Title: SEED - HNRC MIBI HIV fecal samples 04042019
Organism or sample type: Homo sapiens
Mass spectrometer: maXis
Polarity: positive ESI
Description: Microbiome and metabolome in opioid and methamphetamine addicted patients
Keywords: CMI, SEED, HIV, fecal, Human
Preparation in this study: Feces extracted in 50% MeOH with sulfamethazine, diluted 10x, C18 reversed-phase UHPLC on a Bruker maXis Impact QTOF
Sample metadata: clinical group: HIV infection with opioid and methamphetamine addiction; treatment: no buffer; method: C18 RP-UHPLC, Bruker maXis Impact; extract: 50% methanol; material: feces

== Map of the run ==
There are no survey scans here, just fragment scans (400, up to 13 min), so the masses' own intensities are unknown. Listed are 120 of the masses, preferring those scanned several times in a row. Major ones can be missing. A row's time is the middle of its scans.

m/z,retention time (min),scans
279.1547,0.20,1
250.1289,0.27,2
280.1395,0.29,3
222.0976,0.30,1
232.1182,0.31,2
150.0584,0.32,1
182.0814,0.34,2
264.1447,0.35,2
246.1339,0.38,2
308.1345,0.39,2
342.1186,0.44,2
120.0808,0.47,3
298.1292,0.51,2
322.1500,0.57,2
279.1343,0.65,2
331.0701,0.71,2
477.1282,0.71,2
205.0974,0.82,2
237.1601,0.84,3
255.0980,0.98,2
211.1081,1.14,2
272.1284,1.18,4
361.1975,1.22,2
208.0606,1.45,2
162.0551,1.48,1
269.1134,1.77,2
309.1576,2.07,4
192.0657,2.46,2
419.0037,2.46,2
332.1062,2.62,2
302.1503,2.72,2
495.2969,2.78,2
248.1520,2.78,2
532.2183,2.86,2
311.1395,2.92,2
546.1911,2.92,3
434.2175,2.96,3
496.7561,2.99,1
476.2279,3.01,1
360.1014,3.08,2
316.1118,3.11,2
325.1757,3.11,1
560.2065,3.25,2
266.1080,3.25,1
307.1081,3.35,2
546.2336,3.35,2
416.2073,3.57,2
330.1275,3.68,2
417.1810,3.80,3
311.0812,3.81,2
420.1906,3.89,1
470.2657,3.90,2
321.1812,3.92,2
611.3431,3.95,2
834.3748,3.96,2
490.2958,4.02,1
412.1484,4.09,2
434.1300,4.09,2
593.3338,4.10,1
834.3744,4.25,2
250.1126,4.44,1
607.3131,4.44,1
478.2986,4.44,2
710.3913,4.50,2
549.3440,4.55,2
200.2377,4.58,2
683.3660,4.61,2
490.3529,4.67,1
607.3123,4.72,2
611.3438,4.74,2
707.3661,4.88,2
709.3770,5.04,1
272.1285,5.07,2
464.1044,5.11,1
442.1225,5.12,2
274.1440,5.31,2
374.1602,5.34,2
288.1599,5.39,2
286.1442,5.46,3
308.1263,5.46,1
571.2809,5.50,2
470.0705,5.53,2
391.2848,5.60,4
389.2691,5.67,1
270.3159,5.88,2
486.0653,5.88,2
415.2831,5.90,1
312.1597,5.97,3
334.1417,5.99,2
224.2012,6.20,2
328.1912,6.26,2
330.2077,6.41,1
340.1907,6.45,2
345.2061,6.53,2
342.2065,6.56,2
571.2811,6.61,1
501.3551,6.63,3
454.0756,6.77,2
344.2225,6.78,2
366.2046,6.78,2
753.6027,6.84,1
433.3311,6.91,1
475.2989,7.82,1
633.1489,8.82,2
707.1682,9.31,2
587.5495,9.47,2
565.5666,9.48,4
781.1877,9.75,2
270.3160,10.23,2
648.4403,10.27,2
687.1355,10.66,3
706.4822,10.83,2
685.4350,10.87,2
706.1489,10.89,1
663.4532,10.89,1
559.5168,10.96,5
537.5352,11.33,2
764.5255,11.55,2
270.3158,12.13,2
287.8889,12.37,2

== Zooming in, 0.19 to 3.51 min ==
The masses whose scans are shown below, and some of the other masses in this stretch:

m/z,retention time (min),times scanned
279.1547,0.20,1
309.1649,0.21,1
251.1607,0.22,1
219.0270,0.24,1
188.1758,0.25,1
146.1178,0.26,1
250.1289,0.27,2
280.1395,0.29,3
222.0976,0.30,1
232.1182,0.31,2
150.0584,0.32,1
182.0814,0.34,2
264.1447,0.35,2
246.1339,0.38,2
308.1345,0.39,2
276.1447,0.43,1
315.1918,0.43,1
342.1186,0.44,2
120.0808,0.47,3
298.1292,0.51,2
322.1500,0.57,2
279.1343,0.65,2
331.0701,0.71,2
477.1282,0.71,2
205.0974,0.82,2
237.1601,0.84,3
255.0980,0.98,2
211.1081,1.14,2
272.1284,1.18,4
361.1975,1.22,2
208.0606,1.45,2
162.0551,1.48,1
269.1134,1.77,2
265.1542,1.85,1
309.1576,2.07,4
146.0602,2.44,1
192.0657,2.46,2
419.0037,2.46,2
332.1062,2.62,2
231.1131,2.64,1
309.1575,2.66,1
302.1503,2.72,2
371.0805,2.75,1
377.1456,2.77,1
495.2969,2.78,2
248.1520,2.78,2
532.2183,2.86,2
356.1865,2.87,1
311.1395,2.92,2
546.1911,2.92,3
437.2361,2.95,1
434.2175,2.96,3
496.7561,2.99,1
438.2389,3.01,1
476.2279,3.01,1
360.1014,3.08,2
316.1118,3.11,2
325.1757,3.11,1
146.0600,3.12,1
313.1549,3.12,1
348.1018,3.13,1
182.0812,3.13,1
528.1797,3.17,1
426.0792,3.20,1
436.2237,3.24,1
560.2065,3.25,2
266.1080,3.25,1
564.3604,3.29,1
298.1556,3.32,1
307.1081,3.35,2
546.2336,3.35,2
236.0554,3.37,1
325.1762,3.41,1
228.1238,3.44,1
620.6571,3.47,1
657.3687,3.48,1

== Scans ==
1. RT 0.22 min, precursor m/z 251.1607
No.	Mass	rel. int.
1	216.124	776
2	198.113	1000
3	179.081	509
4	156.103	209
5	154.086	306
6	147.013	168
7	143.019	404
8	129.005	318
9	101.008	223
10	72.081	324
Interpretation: C10H23N2O5+; most likely C10H22N2O5 as [M+H]+. No structure assigned. A better scan would help confirm this. Estimated probability 0.91.
Peaks: 216.124 C10H18NO4+ loss of H2O + NH3; 198.113 C10H16NO3+ loss of 2 H2O + NH3; 156.103 C8H14NO2+; 154.086 C8H12NO2+; 72.081 C4H10N+ loss of C6H13NO5
Chance of each structure for C10H22N2O5 [M+H]+: NCCCCNCC(=O)C(O)C(O)C(O)CO (in silico), p=0.09; NCCCCNCC1(O)OCC(O)C(O)C1O (in silico), p=0.06; NCCCCNC(C=O)C(O)C(O)C(O)CO (in silico), p=0.03; not listed, p=0.82

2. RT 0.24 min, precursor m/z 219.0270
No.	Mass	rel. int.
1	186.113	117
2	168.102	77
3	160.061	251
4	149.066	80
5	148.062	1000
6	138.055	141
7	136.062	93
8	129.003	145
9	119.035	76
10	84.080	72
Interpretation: Small ions: 119.035 C5H3N4+.

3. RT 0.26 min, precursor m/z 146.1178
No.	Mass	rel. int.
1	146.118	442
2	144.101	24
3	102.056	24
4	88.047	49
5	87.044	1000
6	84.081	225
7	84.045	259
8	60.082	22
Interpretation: [M]+ of C7H16NO2; best candidate, uncertain: Acetylcholine, CC(=O)OCC[N+](C)(C)C. Estimated probability 0.56.
Peaks: 146.118 precursor; 87.044 C4H7O2+ loss of C3H9N; 84.081 C5H10N+ loss of C2H6O2; 84.045 C4H6NO+
Chance of each structure for C7H16NO2 [M]+: Acetylcholine, CC(=O)OCC[N+](C)(C)C, p=0.56; Deoxycarnitine, C[N+](C)(C)CCCC(=O)O, p=0.09; not listed, p=0.35

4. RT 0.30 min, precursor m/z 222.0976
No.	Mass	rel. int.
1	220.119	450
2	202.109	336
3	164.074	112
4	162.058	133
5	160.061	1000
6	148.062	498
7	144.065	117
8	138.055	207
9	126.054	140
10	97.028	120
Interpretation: C8H16NO6+; most likely C8H15NO6 as [M+H]+. No structure assigned. Estimated probability 0.84.
Peaks: 160.061 C6H10NO4+ loss of C2H6O2; 144.065 C6H10NO3+ loss of C2H6O3; 138.055 C7H8NO2+; 126.054 C6H8NO2+; 97.028 C5H5O2+
Chance of each structure for C8H15NO6 [M+H]+: N-Acetyl-D-Mannosamine, CC(=O)NC(C=O)C(O)C(O)C(O)CO, p=0.28; N-acetylglucosamine, CC(=O)NC1C(O)OC(CO)C(O)C1O, p=0.07; not listed, p=0.65

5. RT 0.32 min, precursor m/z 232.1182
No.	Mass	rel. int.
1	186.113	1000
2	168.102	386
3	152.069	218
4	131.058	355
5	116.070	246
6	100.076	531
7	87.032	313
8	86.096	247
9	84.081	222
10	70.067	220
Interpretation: C10H18NO5+; most likely C10H17NO5 as [M+H]+. No structure assigned. Estimated probability 0.71. Class: Carboxylic acids and derivatives.
Peaks: 186.113 C9H16NO3+ loss of CH2O2; 168.102 C9H14NO2+ loss of CH2O2 + H2O; 116.070 C5H10NO2+ loss of C5H8O3; 100.076 C5H10NO+ loss of C5H8O4; 86.096 C5H12N+ loss of C5H6O5; 84.081 C5H10N+ loss of C5H8O5

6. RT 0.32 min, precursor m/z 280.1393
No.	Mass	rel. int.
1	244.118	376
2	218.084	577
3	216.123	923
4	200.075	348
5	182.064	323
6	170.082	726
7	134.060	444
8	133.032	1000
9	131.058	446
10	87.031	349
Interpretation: C11H22NO7+; most likely C11H21NO7 as [M+H]+. No structure assigned. Estimated probability 0.96. Class: Carboxylic acids and derivatives.
Peaks: 244.118 C11H18NO5+ loss of 2 H2O; 216.123 C10H18NO4+ loss of CH2O2 + H2O; 170.082 C8H12NO3+; 134.060 C8H8NO+
Chance of each structure for C11H21NO7 [M+H]+: CC(C)C(NC(C=O)C(O)C(O)C(O)CO)C(=O)O, p=0.18; CC(C)C(NCC(=O)C(O)C(O)C(O)CO)C(=O)O, p=0.13; N-(1-Deoxy-1-fructosyl)valine, CC(C)C(NCC1(O)OC(CO)C(O)C1O)C(=O)O, p=0.09; N-(1-deoxy-fructopyranos-1-yl)-valine betaine, CC(C)C(NCC1(O)OCC(O)C(O)C1O)C(=O)O, p=0.05; not listed, p=0.55

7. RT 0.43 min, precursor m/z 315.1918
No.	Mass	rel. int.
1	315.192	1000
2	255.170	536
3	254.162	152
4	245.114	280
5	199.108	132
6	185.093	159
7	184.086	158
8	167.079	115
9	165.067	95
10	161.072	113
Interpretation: Precursor loses C2H4O2 to 255.170.

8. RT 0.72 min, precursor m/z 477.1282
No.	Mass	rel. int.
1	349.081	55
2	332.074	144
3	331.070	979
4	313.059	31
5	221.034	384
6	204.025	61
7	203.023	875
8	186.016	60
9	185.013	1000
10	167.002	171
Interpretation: Likely metal adduct ion. Estimated probability 0.73.

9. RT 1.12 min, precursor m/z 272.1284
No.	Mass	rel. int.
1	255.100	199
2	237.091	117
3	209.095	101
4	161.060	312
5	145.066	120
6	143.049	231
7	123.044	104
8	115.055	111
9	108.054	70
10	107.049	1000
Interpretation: [M+H]+, C16H17NO3, Oc1ccc(CC2NCCc3cc(O)c(O)cc32)cc1, Higenamine [level 2]. (Organoheterocyclic compounds > Isoquinolines and derivatives).
Peaks: 237.091 C16H13O2+ loss of H2O + NH3; 209.095 C15H13O+ loss of CH5NO2; 161.060 C10H9O2+ loss of C6H9NO; 143.049 C10H7O+ loss of C6H11NO2; 123.044 C7H7O2+ loss of C9H11NO; 115.055 C9H7+ loss of C7H11NO3; 107.049 C7H7O+ hydroxybenzyl

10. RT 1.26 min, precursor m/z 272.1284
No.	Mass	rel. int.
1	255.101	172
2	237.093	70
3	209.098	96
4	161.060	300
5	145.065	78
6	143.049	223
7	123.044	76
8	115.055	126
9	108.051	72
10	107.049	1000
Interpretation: Level 2: Higenamine | C16H17NO3 | [M+H]+ | Oc1ccc(CC2NCCc3cc(O)c(O)cc32)cc1 Isomers are not excluded. (Organoheterocyclic compounds > Isoquinolines and derivatives).
Peaks: 255.101 C16H15O3+ loss of NH3; 161.060 C10H9O2+ loss of C6H9NO; 145.065 C10H9O+ loss of C6H9NO2; 143.049 C10H7O+ loss of C6H11NO2; 123.044 C7H7O2+ loss of C9H11NO; 115.055 C9H7+ loss of C7H11NO3; 107.049 C7H7O+ hydroxybenzyl

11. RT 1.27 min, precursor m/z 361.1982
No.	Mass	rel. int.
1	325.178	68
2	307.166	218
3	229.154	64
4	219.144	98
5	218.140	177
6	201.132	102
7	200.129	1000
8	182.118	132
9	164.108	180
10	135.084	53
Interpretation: The ion is C16H29N2O7+. Estimated probability 0.93.
Peaks: 307.166 C16H23N2O4+ loss of 3 H2O; 229.154 C11H21N2O3+ loss of C5H8O4; 218.140 C10H20NO4+ loss of C6H9NO3; 200.129 C10H18NO3+ loss of C6H11NO4; 182.118 C10H16NO2+ loss of C6H13NO5; 164.108 C10H14NO+ loss of C6H15NO6

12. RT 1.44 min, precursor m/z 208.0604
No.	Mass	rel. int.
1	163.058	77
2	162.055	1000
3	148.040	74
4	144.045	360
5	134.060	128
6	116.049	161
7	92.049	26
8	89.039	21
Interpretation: C10H10NO4+; most likely C10H9NO4 as [M+H]+. No structure assigned. Estimated probability 1.00. Class: Indoles and derivatives.
Peaks: 162.055 C9H8NO2+ loss of CH2O2; 148.040 C8H6NO2+ loss of C2H4O2; 144.045 C9H6NO+ loss of CH2O2 + H2O; 134.060 C8H8NO+ loss of C2H2O3; 116.049 C8H6N+ loss of C2H4O4
Chance of each structure for C10H9NO4 [M+H]+: 2-(7-hydroxy-2-oxo-1,3-dihydroindol-3-yl)acetic acid, O=C(O)CC1C(=O)Nc2c(O)cccc21, p=0.14; 2-(6-hydroxy-2-oxo-1,3-dihydroindol-3-yl)acetic acid, O=C(O)CC1C(=O)Nc2cc(O)ccc21, p=0.05; 2-(5-hydroxy-2-oxo-1,3-dihydroindol-3-yl)acetic acid, O=C(O)CC1C(=O)Nc2ccc(O)cc21 (in silico), p=0.03; not listed, p=0.78

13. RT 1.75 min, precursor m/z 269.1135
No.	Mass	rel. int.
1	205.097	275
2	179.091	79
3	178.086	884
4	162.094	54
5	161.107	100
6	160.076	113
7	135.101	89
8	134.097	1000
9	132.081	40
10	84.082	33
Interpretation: C12H17N2O5+; most likely C12H16N2O5 as [M+H]+. No structure assigned. Estimated probability 0.93. Class: Carboxylic acids and derivatives.
Peaks: 205.097 C11H13N2O2+ loss of CH2O2 + H2O; 178.086 C10H12NO2+ loss of C2H5NO3; 161.107 C10H13N2+ loss of C2H4O5; 160.076 C10H10NO+ loss of C2H7NO4; 134.097 C9H12N+ loss of C3H5NO5; 132.081 C9H10N+ loss of C3H7NO5
Chance of each structure for C12H16N2O5 [M+H]+: NC(CCCCn1c(C=O)ccc1C(=O)O)C(=O)O (in silico), p=0.19; not listed, p=0.81

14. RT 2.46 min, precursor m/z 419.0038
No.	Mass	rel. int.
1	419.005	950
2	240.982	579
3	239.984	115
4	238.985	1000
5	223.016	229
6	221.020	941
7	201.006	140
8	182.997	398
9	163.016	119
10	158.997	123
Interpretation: [M+Na]+ of C12H19Cl3O8; probably Sucralose, OCC1OC(OC2(CCl)OC(CCl)C(O)C2O)C(O)C(O)C1Cl or a near isomer. Estimated probability 0.83. Class: Organooxygen compounds.
Peaks: 419.005 precursor; 240.982 C11H7Cl2O2+; 238.985 C6H10Cl2NaO4+ loss of C6H9ClO4; 223.016 C11H8ClO3+
Chance of each structure for C12H19Cl3O8 [M+Na]+: Sucralose, OCC1OC(OC2(CCl)OC(CCl)C(O)C2O)C(O)C(O)C1Cl, p=0.31; OC1C(CCl)OC(OC2(CCl)OC(CCl)C(O)C2O)C(O)C1O, p=0.18; OCC1OC(CCl)(OC2OC(CCl)C(Cl)C(O)C2O)C(O)C1O, p=0.12; OCC1(OC2OC(CCl)C(Cl)C(O)C2O)OC(CCl)C(O)C1O, p=0.11; CC1(OC2OC(CO)C(Cl)C(O)C2O)OC(C(Cl)Cl)C(O)C1O, p=0.08; not listed, p=0.20

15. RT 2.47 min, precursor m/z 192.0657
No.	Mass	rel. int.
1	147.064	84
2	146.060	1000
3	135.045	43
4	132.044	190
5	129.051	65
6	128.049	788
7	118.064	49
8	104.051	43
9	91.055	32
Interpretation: (2-oxo-2,3-dihydro-1H-indol-3-yl)acetic acid, C10H9NO3, [M+H]+, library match (level 2). SMILES C1(CC(=O)O)C(O)=Nc2ccccc21. Class: Indoles and derivatives.
Peaks: 146.060 C9H8NO+ loss of CH2O2; 132.044 C8H6NO+ loss of C2H4O2; 128.049 C9H6N+ loss of CH2O2 + H2O; 91.055 C7H7+ benzyl/tropylium

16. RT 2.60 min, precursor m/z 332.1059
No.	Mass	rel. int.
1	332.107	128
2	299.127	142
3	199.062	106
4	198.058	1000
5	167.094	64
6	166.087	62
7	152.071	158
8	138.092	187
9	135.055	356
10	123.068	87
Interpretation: C16H18N3O3S+; most likely C16H17N3O3S as [M+H]+. No structure assigned. Estimated probability 0.99. Class: Benzimidazoles.
Peaks: 332.107 precursor; 299.127 C16H17N3O3+•; 198.058 C9H12NO2S+ loss of C7H6N2O; 152.071 C8H10NO2+ loss of C8H8N2OS; 138.092 C8H12NO+ loss of C8H6N2O2S; 135.055 C7H7N2O+ loss of C9H11NO2S
Chance of each structure for C16H17N3O3S [M+H]+: COc1c(CO)cnc(CSc2nc3ccc(O)cc3[nH]2)c1C (in silico), p=0.15; COc1c(C)cnc(CSc2nc3ccc(O)cc3[nH]2)c1OC, p=0.08; not listed, p=0.77

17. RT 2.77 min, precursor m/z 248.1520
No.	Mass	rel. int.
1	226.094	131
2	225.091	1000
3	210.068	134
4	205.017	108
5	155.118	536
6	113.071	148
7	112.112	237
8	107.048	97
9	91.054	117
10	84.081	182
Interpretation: Small ions: 155.118 C8H15N2O+, 113.071 C5H9N2O+, 112.112 C7H14N+, 84.081 C5H10N+. Possible markers: 84.081 (lysine or pipecolate immonium).

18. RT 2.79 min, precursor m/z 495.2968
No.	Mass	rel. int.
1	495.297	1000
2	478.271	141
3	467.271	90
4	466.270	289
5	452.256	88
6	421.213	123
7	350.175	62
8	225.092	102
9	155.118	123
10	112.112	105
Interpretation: C28H39N4O4+; most likely C28H38N4O4 as [M+H]+. No structure assigned. Estimated probability 0.77. Class: Macrolactams.
Peaks: 495.297 precursor; 478.271 C28H36N3O4+ loss of NH3; 466.270 C27H36N3O4+ loss of CH3N; 452.256 C26H34N3O4+ loss of C2H5N; 421.213 C25H29N2O4+ loss of C3H10N2; 350.175 C22H24NO3+ loss of C6H15N3O; 155.118 C8H15N2O+; 112.112 C7H14N+
Chance of each structure for C28H38N4O4 [M+H]+: O=C1CC2NCCCNCCCCN(CCCN1)C(=O)CCc1ccc(O)c(c1)Oc1ccc2cc1 (in silico), p=0.17; not listed, p=0.83

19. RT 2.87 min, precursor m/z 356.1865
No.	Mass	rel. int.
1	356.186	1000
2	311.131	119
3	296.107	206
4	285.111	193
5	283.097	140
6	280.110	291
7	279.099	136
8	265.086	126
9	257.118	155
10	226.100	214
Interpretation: Best ion formula, uncertain: C21H26NO4+. A better scan would help confirm this.

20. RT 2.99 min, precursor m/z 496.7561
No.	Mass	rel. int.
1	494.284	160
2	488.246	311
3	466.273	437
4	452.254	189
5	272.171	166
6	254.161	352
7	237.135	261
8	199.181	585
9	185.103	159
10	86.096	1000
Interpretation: Small ions: 86.096 C5H12N+. Possible markers: 86.096 (leucine or isoleucine immonium).

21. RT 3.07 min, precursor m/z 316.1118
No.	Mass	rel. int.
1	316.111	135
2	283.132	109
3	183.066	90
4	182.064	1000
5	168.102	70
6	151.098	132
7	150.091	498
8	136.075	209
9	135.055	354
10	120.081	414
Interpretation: Likely 5-O-Desmethyl Omeprazole Sulfide, COc1c(C)cnc(CSc2nc3ccc(O)cc3[nH]2)c1C (C16H17N3O2S, [M+H]+). Estimated probability 0.76. Class: Benzimidazoles.
Peaks: 316.111 precursor; 283.132 C16H17N3O2+•; 182.064 C9H12NOS+ loss of C7H6N2O; 168.102 C9H14NO2+ loss of C7H4N2S; 150.091 C9H12NO+ loss of C7H6N2OS; 136.075 C8H10NO+ loss of C8H8N2OS; 135.055 C7H7N2O+ loss of C9H11NOS; 120.081 C8H10N+ loss of C8H8N2O2S
Chance of each structure for C16H17N3O2S [M+H]+: 5-O-Desmethyl Omeprazole Sulfide, COc1c(C)cnc(CSc2nc3ccc(O)cc3[nH]2)c1C, p=0.76; not listed, p=0.24

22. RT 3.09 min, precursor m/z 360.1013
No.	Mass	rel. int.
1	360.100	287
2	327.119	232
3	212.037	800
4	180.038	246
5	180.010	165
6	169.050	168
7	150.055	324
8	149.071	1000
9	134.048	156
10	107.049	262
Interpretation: Tentative: Omeprazole sulfide 5-carboxylic acid (C17H17N3O4S, [M+H]+), [nH]1c(SCc2ncc(C(=O)O)c(OC)c2C)nc2cc(OC)ccc12, or a close isomer.
Peaks: 360.100 precursor; 212.037 C9H10NO3S+ loss of C8H8N2O; 150.055 C8H8NO2+; 149.071 C8H9N2O+; 134.048 C7H6N2O+•

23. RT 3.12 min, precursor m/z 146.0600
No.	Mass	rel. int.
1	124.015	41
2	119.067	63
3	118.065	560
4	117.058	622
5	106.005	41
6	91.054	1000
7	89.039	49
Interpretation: The ion is C9H8NO+. Estimated probability 1.00.
Peaks: 118.065 C8H8N+ loss of CO; 117.058 C8H7N+•; 91.054 C7H7+ loss of C2HNO; 89.039 C7H5+ loss of C2H3NO

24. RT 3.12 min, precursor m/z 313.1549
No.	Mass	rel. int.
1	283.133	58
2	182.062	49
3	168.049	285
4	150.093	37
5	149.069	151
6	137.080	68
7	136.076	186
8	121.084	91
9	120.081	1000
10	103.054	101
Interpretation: [M+H]+ of C18H20N2O3; a weak lead is Phe-Phe, NC(Cc1ccccc1)C(=O)NC(Cc1ccccc1)C(=O)O or something close to it. Estimated probability 0.65. Class: Carboxylic acids and derivatives. A better scan would help confirm this.
Peaks: 136.076 C8H10NO+ loss of C10H11NO2; 120.081 C8H10N+ loss of C10H11NO3; 103.054 C8H7+

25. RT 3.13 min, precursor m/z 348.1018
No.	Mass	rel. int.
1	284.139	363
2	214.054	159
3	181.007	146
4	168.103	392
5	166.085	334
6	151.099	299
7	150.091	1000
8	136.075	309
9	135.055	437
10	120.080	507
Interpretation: [M+H]+ of C16H17N3O4S; best candidate, uncertain: COc1c(C)cnc(CS(=O)(=O)c2nc3ccc(O)cc3[nH]2)c1C. Estimated probability 0.54. Class: Benzimidazoles.
Peaks: 284.139 C16H18N3O2+ loss of O2S; 214.054 C9H12NO3S+ loss of C7H6N2O; 181.007 C7H5N2O2S+ loss of C9H13NO2; 168.103 C9H14NO2+ loss of C7H4N2O2S; 166.085 C9H12NO2+ loss of C7H6N2O2S; 151.099 C9H13NO+•; 150.091 C9H12NO+ loss of C7H6N2O3S; 136.075 C8H10NO+; 135.055 C7H7N2O+; 120.080 C8H10N+
Chance of each structure for C16H17N3O4S [M+H]+: COc1c(C)cnc(CS(=O)(=O)c2nc3ccc(O)cc3[nH]2)c1C, p=0.54; not listed, p=0.46

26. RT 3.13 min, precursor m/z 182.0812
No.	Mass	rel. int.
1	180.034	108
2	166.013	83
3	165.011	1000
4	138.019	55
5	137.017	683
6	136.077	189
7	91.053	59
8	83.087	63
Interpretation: Best ion formula, uncertain: C9H12NO3+. Much of the strong signal is not assigned to this ion.

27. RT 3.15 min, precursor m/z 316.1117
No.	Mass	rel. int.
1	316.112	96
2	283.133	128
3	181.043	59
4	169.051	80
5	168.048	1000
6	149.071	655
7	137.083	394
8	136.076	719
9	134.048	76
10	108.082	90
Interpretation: C16H17N3O2S, seen as [M+H]+. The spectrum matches Omeprazole 4-desmethylthioether, COc1ccc2[nH]c(SCc3[nH]cc(C)c(=O)c3C)nc2c1 (MSI level 2). Isomers are not excluded. Belongs to Benzimidazoles.
Peaks: 316.112 precursor; 181.043 C8H9N2OS+ loss of C8H9NO; 168.048 C8H10NOS+ loss of C8H8N2O; 149.071 C8H9N2O+ loss of C8H9NOS; 137.083 C8H11NO+•; 136.076 C8H10NO+ loss of C8H8N2OS

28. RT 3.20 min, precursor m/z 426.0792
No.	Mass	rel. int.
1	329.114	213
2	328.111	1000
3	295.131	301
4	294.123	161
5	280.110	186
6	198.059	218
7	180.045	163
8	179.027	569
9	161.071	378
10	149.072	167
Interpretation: C17H20N3O6S2+; most likely C17H19N3O6S2 as [M+H]+. No structure assigned. Estimated probability 0.93. Class: Benzimidazoles.
Peaks: 328.111 C17H18N3O2S+ loss of H2O4S; 179.027 C8H7N2OS+; 161.071 C9H9N2O+; 149.072 C8H9N2O+

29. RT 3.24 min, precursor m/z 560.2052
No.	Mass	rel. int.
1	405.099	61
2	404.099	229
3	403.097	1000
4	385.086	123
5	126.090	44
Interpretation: Best formula C25H27F2N7O6 as [M+H]+; not identified further.
Peaks: 126.090 C7H12NO+

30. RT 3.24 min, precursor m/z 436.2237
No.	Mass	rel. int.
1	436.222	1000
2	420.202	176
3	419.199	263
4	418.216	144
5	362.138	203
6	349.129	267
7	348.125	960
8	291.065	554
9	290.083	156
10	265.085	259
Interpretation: The ion is C25H30N3O4+. A better scan would help confirm this.

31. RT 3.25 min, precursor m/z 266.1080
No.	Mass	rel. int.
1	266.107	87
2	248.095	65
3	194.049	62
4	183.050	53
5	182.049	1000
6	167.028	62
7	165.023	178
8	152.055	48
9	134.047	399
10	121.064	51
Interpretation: Likely CSc1nc(NCC=C(C)CO)c2[nH]cnc2n1 (C11H15N5OS, [M+H]+). Estimated probability 0.73. Class: Imidazopyrimidines.
Peaks: 266.107 precursor; 194.049 C7H8N5S+ loss of C4H8O; 182.049 C6H8N5S+ loss of C5H8O; 167.028 C7H7N2OS+ loss of C4H9N3; 165.023 C6H5N4S+ loss of C5H11NO; 134.047 C5H4N5+ loss of C6H12OS; 121.064 C8H9O+ loss of C3H7N5S
Chance of each structure for C11H15N5OS [M+H]+: CSc1nc(NCC=C(C)CO)c2[nH]cnc2n1, p=0.73; not listed, p=0.27

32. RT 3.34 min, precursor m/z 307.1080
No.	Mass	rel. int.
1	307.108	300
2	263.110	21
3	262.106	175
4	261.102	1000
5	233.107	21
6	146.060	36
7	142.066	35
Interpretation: C18H15N2O3+; most likely C18H14N2O3 as [M+H]+. No structure assigned. Estimated probability 0.93.
Peaks: 307.108 precursor; 261.102 C17H13N2O+ loss of CH2O2

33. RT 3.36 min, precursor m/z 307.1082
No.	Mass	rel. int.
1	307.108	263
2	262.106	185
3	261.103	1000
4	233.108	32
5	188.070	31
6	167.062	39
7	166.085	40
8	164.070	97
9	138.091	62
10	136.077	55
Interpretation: C18H15N2O3+; most likely C18H14N2O3 as [M+H]+. No structure assigned. Estimated probability 0.90.
Peaks: 307.108 precursor; 261.103 C17H13N2O+ loss of CH2O2; 164.070 C9H10NO2+ loss of C9H5NO; 136.077 C8H10NO+ loss of C10H5NO2

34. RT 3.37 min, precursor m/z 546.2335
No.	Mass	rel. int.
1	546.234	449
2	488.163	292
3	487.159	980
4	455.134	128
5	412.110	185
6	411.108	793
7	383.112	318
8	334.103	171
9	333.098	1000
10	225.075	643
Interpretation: Precursor loses C3H9N to 487.159.

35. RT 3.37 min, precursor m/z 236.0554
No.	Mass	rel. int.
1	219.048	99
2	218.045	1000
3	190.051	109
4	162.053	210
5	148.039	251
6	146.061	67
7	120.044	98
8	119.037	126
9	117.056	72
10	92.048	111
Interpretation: C11H10NO5+; most likely C11H9NO5 as [M+H]+. No structure assigned. Estimated probability 0.86.
Peaks: 218.045 C11H8NO4+ loss of H2O; 148.039 C8H6NO2+ loss of C3H4O3; 146.061 C9H8NO+ loss of C2H2O4; 120.044 C7H6NO+ loss of C4H4O4; 119.037 C7H5NO+•

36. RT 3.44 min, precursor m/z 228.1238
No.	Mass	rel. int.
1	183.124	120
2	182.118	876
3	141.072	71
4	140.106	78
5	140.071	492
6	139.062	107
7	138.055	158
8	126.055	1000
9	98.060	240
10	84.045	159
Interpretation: C11H18NO4+; most likely C11H17NO4 as [M+H]+. No structure assigned. Estimated probability 0.99. Class: Carboxylic acids and derivatives.
Peaks: 182.118 C10H16NO2+ loss of CH2O2; 140.071 C7H10NO2+ loss of C4H8O2; 139.062 C7H9NO2+•; 138.055 C7H8NO2+ loss of C4H10O2; 126.055 C6H8NO2+ loss of C5H10O2; 98.060 C5H8NO+ loss of C6H10O3; 84.045 C4H6NO+ loss of C7H12O3

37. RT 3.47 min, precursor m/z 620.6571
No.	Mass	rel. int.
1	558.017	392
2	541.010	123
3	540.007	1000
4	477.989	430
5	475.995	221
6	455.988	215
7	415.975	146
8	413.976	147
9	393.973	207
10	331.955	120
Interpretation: Likely inorganic or metal-containing ion. Estimated probability 0.80.

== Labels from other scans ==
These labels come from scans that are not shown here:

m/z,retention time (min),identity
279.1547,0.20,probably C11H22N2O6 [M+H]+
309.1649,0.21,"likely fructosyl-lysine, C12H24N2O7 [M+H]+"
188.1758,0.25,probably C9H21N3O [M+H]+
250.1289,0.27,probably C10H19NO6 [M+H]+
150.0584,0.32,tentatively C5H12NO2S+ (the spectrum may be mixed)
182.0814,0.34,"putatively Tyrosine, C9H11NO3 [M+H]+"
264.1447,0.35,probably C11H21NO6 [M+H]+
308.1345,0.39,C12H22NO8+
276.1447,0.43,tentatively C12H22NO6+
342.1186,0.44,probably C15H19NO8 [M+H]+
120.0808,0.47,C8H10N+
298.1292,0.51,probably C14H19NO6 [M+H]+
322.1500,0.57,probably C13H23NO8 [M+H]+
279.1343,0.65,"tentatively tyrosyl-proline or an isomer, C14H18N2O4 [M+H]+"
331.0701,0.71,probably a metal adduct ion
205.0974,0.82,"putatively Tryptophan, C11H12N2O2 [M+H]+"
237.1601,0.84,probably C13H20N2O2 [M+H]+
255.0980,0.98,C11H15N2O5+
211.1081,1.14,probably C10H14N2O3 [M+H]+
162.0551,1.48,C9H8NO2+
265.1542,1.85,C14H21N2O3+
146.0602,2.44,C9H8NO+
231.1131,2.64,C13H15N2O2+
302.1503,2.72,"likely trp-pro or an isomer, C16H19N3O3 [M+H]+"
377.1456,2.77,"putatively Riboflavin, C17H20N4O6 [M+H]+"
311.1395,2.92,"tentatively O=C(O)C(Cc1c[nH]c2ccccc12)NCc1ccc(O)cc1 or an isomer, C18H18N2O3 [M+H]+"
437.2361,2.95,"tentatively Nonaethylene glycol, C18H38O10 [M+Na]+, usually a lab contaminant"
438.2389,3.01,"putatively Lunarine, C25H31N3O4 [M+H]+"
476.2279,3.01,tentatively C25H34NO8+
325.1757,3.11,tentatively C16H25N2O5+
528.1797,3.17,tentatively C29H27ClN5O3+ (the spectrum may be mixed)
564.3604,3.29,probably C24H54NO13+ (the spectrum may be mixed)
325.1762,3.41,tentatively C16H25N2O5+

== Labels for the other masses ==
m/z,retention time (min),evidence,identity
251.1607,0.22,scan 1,probably C10H22N2O5 [M+H]+
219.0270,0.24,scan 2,unlabelled
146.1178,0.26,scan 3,"tentatively Acetylcholine, C7H16NO2 [M]+"
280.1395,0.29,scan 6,probably C11H21NO7 [M+H]+
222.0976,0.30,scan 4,probably C8H15NO6 [M+H]+
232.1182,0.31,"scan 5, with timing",probably [M+H-H2O]+ of the molecule that gives 250.1289 (C10H19NO6)
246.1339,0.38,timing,probably [M+H-H2O]+ of the molecule that gives 264.1447 (C11H21NO6)
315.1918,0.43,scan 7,unlabelled
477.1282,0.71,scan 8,probably a metal adduct ion
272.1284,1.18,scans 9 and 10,"putatively Higenamine, C16H17NO3 [M+H]+"
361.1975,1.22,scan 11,C16H29N2O7+
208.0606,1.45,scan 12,probably C10H9NO4 [M+H]+
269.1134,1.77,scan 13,probably C12H16N2O5 [M+H]+
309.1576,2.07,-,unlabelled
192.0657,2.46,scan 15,"putatively (2-oxo-2,3-dihydro-1H-indol-3-yl)acetic acid, C10H9NO3 [M+H]+"
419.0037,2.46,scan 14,"likely Sucralose or an isomer, C12H19Cl3O8 [M+Na]+"
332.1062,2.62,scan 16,probably C16H17N3O3S [M+H]+
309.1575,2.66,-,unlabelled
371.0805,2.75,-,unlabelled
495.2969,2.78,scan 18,probably C28H38N4O4 [M+H]+
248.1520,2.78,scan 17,unlabelled
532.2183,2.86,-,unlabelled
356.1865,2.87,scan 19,tentatively C21H26NO4+
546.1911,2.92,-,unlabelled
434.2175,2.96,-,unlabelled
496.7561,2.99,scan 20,unlabelled
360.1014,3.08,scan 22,"tentatively Omeprazole sulfide 5-carboxylic acid or an isomer, C17H17N3O4S [M+H]+"
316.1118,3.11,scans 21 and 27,"likely 5-O-Desmethyl Omeprazole Sulfide, C16H17N3O2S [M+H]+"
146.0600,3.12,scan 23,C9H8NO+
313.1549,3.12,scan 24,"tentatively Phe-Phe or an isomer, C18H20N2O3 [M+H]+"
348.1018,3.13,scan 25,"tentatively COc1c(C)cnc(CS(=O)(=O)c2nc3ccc(O)cc3[nH]2)c1C, C16H17N3O4S [M+H]+"
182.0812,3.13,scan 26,tentatively C9H12NO3+ (the spectrum may be mixed)
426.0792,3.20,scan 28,probably C17H19N3O6S2 [M+H]+
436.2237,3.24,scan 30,probably C25H30N3O4+
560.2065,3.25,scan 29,probably C25H27F2N7O6 [M+H]+
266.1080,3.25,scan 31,"likely CSc1nc(NCC=C(C)CO)c2[nH]cnc2n1, C11H15N5OS [M+H]+"
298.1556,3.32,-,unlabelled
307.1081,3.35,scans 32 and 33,probably C18H14N2O3 [M+H]+
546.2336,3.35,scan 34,unlabelled
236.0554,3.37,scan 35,probably C11H9NO5 [M+H]+
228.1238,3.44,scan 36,probably C11H17NO4 [M+H]+
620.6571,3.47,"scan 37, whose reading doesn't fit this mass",unlabelled
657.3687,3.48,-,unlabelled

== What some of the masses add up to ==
- At 0.27 min, 2 masses probably come from one molecule, C10H19NO6: 250.1289 [M+H]+ and 232.1182 [M+H-H2O]+.
- At 0.35 min, 2 masses probably come from one molecule, C11H21NO6: 264.1447 [M+H]+ and 246.1339 [M+H-H2O]+.